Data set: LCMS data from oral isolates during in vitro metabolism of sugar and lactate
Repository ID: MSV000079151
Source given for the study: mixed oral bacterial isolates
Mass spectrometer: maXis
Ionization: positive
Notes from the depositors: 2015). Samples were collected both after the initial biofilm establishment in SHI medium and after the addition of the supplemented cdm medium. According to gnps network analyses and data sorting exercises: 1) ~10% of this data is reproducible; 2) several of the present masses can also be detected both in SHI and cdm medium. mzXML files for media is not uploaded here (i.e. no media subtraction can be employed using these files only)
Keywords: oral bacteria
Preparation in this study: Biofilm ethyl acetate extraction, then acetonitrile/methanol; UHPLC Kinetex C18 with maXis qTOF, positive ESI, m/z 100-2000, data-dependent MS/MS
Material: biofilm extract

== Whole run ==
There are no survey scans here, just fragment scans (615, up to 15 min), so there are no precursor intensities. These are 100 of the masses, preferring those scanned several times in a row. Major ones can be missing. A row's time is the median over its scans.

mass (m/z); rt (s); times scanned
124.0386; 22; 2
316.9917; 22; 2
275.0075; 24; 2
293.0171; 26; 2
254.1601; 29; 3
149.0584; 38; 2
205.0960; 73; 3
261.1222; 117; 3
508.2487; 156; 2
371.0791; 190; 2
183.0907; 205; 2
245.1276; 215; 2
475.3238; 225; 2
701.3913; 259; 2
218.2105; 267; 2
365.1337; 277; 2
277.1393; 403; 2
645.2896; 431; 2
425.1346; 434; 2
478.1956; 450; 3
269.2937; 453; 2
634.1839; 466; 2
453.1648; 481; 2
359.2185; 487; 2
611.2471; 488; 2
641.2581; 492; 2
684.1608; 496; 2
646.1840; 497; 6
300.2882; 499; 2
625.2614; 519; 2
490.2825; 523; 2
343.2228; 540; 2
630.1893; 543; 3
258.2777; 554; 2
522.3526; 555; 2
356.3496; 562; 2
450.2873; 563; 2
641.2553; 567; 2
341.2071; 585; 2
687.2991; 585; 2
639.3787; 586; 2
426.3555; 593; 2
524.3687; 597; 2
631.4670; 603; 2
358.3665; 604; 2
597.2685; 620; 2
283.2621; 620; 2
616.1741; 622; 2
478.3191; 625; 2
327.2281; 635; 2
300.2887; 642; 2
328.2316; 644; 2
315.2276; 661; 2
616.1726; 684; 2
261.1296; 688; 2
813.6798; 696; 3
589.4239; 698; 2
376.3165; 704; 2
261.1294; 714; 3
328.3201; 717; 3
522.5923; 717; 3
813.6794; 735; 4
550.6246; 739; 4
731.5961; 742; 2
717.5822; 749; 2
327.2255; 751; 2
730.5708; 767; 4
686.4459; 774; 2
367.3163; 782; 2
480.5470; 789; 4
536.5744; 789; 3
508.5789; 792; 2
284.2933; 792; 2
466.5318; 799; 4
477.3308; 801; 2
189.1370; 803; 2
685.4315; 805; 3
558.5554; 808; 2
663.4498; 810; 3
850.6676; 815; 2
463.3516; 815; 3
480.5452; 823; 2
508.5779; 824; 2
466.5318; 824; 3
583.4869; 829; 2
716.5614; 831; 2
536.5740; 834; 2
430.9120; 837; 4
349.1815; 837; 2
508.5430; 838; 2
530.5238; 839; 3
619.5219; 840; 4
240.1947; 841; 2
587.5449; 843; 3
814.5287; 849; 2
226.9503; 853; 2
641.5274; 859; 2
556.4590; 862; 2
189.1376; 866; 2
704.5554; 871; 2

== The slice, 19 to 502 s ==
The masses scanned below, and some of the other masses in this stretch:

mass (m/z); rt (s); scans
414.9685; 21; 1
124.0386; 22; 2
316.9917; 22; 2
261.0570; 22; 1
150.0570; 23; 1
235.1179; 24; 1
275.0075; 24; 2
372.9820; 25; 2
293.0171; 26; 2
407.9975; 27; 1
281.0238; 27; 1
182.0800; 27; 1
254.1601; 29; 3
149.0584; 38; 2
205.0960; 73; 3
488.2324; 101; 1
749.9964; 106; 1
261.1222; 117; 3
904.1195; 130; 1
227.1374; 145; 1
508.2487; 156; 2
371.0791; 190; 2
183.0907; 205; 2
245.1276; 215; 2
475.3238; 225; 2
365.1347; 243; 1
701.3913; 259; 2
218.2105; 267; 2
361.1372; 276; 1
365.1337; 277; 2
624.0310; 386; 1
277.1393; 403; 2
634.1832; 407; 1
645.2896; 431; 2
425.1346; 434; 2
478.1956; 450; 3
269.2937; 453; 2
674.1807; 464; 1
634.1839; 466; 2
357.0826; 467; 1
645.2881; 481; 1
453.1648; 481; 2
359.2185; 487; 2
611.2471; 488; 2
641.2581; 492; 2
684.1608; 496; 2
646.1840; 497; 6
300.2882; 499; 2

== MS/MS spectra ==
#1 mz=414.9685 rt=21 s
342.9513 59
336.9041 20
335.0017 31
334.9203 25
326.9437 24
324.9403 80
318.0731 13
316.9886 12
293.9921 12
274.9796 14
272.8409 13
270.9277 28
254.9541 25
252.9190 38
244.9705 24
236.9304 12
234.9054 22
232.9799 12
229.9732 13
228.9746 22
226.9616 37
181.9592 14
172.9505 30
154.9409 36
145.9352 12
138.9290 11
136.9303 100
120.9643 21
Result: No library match. Formula: undetermined. Neutral losses: HPO3 to 335.0017, H3PO4 to 316.9886, C6H12O6 to 234.9054.

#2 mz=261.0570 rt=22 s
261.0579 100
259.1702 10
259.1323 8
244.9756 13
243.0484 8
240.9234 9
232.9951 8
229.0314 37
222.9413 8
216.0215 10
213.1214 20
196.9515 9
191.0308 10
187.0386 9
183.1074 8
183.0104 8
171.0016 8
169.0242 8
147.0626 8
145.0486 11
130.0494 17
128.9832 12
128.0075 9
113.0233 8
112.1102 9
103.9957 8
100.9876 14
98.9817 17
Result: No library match. Formula: undetermined. Neutral losses: CH4O to 229.0314, C6H6 to 183.0104.

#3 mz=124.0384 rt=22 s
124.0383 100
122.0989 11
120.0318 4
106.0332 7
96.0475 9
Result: Tentative composition C6H6NO2+. This scan alone may not settle the call.

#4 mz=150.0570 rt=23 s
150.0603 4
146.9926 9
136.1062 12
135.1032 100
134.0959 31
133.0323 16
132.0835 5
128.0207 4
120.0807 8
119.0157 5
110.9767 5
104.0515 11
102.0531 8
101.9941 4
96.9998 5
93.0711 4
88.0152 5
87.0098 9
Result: Tentative composition C5H12NO2S+. This scan alone may not settle the call.

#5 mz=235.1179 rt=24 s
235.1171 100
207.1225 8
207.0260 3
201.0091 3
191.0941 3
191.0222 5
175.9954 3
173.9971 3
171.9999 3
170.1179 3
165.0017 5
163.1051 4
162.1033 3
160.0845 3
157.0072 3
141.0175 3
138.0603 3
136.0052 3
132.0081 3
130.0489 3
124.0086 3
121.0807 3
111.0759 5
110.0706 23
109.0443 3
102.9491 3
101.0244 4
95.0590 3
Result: Composition C11H15N4O2+; not identified further. This scan alone may not settle the call.

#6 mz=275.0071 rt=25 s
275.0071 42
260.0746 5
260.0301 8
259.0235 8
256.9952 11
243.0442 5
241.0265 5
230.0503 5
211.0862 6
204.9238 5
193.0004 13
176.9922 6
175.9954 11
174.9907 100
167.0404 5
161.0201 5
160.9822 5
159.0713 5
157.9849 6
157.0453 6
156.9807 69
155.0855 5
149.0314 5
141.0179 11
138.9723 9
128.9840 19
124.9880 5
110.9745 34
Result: Likely metal adduct ion. This scan alone may not settle the call.

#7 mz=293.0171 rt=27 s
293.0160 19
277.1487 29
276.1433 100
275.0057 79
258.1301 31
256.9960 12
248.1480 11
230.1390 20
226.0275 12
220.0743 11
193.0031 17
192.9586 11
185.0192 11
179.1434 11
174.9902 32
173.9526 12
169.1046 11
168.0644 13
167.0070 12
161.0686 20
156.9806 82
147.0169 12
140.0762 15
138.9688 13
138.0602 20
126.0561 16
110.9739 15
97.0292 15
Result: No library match. Formula: undetermined. Neutral losses: H2O to 275.0057, 2 H2O to 256.9960.

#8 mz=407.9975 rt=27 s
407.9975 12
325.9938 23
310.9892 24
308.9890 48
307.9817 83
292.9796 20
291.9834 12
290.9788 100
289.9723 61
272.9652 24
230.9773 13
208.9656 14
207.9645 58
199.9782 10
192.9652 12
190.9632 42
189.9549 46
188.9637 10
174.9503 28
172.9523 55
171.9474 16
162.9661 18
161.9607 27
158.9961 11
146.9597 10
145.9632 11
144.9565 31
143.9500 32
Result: Likely inorganic or metal-containing ion.

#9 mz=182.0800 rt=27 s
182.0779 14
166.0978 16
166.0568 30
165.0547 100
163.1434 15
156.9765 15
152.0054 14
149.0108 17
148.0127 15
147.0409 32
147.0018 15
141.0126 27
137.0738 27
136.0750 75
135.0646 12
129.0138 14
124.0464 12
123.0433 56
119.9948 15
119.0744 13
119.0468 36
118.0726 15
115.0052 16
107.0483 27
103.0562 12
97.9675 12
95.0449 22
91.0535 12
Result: Tentative composition C9H12NO3+. Some main peaks are unassigned, so the spectrum may be mixed.

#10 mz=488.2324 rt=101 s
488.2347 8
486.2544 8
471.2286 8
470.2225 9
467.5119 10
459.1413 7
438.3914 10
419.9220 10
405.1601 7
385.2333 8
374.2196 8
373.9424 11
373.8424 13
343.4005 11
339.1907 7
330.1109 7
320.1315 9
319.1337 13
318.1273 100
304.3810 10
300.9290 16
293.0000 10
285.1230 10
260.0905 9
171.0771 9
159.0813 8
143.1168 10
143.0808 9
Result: Tentatively Cc1ncsc1-c1ccc(CNC(=O)C2CC(O)CN2C(=O)C(NC(=O)CN)C(C)(C)C)cc1 or a related isomer (C24H33N5O4S, [M+H]+). This scan alone may not settle the call.
Peak formulas, by exact mass:
- m/z 143.0808 C6H11N2O2+
- m/z 143.1168 C7H15N2O+
- m/z 159.0813 C11H11O+
- m/z 171.0771 C7H11N2O3+
- m/z 385.2333 C23H33N2OS+
- m/z 470.2225 C24H32N5O3S+ (H2O lost)
- m/z 488.2347 precursor

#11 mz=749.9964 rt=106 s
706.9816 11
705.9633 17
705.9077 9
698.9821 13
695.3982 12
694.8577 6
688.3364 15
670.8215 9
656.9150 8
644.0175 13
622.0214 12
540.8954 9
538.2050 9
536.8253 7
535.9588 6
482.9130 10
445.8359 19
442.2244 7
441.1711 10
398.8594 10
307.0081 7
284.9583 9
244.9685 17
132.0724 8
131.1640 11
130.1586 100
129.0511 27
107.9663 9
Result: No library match. Formula: undetermined. Neutral losses: HNCO to 706.9816. Low-mass fragments fit 130.1586 C8H20N+.

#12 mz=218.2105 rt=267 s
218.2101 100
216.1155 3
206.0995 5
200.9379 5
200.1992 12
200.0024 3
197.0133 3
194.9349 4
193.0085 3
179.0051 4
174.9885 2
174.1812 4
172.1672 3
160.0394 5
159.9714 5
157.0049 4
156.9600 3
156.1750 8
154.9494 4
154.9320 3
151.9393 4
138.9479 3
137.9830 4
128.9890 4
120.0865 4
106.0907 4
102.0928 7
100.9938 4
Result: Tentative composition C12H28NO2+. This scan alone may not settle the call.

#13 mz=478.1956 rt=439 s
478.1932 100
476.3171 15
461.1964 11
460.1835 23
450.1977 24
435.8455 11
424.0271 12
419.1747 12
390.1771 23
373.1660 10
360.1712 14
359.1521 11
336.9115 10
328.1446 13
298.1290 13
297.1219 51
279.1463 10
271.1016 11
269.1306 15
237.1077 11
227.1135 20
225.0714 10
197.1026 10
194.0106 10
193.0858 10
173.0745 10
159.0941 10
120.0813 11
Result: Tentative composition C26H28N3O6+. This scan alone may not settle the call.
Peak formulas, by exact mass:
- m/z 120.0813 C8H10N+
- m/z 193.0858 C11H13O3+
- m/z 197.1026 C7H17O6+
- m/z 237.1077 C8H17N2O6+
- m/z 297.1219 C17H17N2O3+
- m/z 298.1290 C14H20NO6+
- m/z 328.1446 C21H18N3O+
- m/z 360.1712 C22H22N3O2+
- m/z 373.1660 C21H25O6+
- m/z 450.1977 C25H28N3O5+ (CO lost)
- m/z 460.1835 C26H26N3O5+ (H2O lost)
- m/z 478.1932 precursor

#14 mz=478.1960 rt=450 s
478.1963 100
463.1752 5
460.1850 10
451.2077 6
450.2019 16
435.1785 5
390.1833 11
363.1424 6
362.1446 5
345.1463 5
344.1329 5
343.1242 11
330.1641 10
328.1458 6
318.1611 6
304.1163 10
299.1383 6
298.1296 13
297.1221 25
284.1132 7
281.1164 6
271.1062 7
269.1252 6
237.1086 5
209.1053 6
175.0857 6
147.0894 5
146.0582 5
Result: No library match. Tentative formulas, best first: C26H28N3O6+ 0.08. Neutral losses: H2O to 460.1850, CO to 450.2019, C6H12O6 to 298.1296.

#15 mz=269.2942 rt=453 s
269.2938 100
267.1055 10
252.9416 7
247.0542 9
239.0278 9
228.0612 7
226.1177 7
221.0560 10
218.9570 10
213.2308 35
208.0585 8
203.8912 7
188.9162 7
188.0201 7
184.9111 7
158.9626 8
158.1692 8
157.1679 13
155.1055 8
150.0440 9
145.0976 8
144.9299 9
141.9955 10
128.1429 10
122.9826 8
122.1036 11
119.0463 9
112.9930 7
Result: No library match. Formula: undetermined. Neutral losses: C4H8 to 213.2308. Low-mass fragments fit 157.1679 C9H21N2+, 128.1429 C8H18N+.

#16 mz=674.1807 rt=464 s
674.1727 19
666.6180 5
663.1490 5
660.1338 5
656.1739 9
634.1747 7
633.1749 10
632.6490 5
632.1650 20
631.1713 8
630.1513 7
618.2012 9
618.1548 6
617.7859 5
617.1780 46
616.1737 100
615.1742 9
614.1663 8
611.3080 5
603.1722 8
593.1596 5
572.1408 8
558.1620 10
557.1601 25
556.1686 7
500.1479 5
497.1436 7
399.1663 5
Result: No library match. Tentative formulas, best first: C35H33NO11P+ 0.13. Neutral losses: C2H2O to 632.1650.

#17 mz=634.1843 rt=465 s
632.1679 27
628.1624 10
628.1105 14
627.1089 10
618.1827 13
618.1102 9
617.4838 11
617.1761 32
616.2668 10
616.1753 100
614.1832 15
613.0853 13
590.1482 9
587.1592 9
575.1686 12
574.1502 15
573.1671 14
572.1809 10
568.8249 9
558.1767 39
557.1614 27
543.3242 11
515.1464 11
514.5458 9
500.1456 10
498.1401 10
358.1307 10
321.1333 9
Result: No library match. Tentative formulas, best first: C26H31F3N3O12+ 0.84; C35H28N3O9+ 0.16. Top candidate: [M+H]+ of C26H30F3N3O12. If C26H31F3N3O12+: peaks explained: 616.1753 C26H29F3N3O11+, 614.1832 C26H30F2N3O12+, 590.1482 C25H27F3NO12+, 573.1671 C25H28F3N2O10+.

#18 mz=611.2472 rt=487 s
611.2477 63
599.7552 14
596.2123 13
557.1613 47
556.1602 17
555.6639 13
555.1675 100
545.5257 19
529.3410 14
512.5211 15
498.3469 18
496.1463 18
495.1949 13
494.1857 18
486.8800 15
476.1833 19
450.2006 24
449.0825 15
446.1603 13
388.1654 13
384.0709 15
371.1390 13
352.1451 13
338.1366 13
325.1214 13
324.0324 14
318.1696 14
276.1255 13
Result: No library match. Formula: undetermined.

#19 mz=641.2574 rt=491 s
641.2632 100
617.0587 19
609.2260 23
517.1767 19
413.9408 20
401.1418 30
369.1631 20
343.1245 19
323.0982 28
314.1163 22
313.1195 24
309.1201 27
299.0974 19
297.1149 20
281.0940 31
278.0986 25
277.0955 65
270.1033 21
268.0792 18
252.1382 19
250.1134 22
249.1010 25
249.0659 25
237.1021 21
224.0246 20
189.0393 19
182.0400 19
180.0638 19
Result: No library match. Tentative formulas, best first: C29H41N2O14+ 0.26. Neutral losses: CH4O to 609.2260.

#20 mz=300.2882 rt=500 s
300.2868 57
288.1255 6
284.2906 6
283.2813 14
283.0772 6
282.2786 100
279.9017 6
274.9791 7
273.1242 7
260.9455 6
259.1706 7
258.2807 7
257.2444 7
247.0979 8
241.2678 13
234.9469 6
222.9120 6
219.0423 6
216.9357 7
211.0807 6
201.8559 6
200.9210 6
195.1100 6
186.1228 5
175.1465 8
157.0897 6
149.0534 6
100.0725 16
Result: Tentative composition C18H38NO2+.
Peak formulas, by exact mass:
- m/z 257.2444 C16H33O2+ (C2H5N lost)
- m/z 258.2807 C16H36NO+ (C2H2O lost)
- m/z 282.2786 C18H36NO+ (H2O lost)
- m/z 300.2868 precursor

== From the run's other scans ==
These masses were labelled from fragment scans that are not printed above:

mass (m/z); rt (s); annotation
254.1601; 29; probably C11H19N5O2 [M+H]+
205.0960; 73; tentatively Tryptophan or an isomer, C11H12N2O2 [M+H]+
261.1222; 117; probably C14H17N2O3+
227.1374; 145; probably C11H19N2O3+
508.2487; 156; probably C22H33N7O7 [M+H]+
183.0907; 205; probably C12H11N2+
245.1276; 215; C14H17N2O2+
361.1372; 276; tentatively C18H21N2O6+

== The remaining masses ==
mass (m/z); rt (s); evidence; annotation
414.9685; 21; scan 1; no label
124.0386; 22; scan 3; tentatively C6H6NO2+
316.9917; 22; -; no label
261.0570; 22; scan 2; no label
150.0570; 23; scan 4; tentatively C5H12NO2S+
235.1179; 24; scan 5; probably C11H15N4O2+
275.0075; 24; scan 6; probably a metal adduct ion
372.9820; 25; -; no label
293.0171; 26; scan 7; no label
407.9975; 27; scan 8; probably an inorganic or metal-containing ion
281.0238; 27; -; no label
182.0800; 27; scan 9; tentatively C9H12NO3+ (the spectrum may be mixed)
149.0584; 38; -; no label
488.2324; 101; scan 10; tentatively Cc1ncsc1-c1ccc(CNC(=O)C2CC(O)CN2C(=O)C(NC(=O)CN)C(C)(C)C)cc1 or an isomer, C24H33N5O4S [M+H]+
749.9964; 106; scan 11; no label
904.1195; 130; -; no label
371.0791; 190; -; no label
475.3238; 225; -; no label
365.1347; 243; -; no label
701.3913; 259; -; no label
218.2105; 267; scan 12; tentatively C12H28NO2+
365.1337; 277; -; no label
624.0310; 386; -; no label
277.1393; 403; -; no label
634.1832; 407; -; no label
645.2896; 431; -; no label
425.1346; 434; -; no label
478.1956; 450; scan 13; tentatively C26H28N3O6+
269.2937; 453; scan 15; no label
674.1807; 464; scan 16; no label
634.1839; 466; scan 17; no label
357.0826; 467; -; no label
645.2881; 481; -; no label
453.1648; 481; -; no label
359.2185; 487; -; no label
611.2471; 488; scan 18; no label
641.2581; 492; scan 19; no label
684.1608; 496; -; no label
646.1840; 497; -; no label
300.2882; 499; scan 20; tentatively C18H38NO2+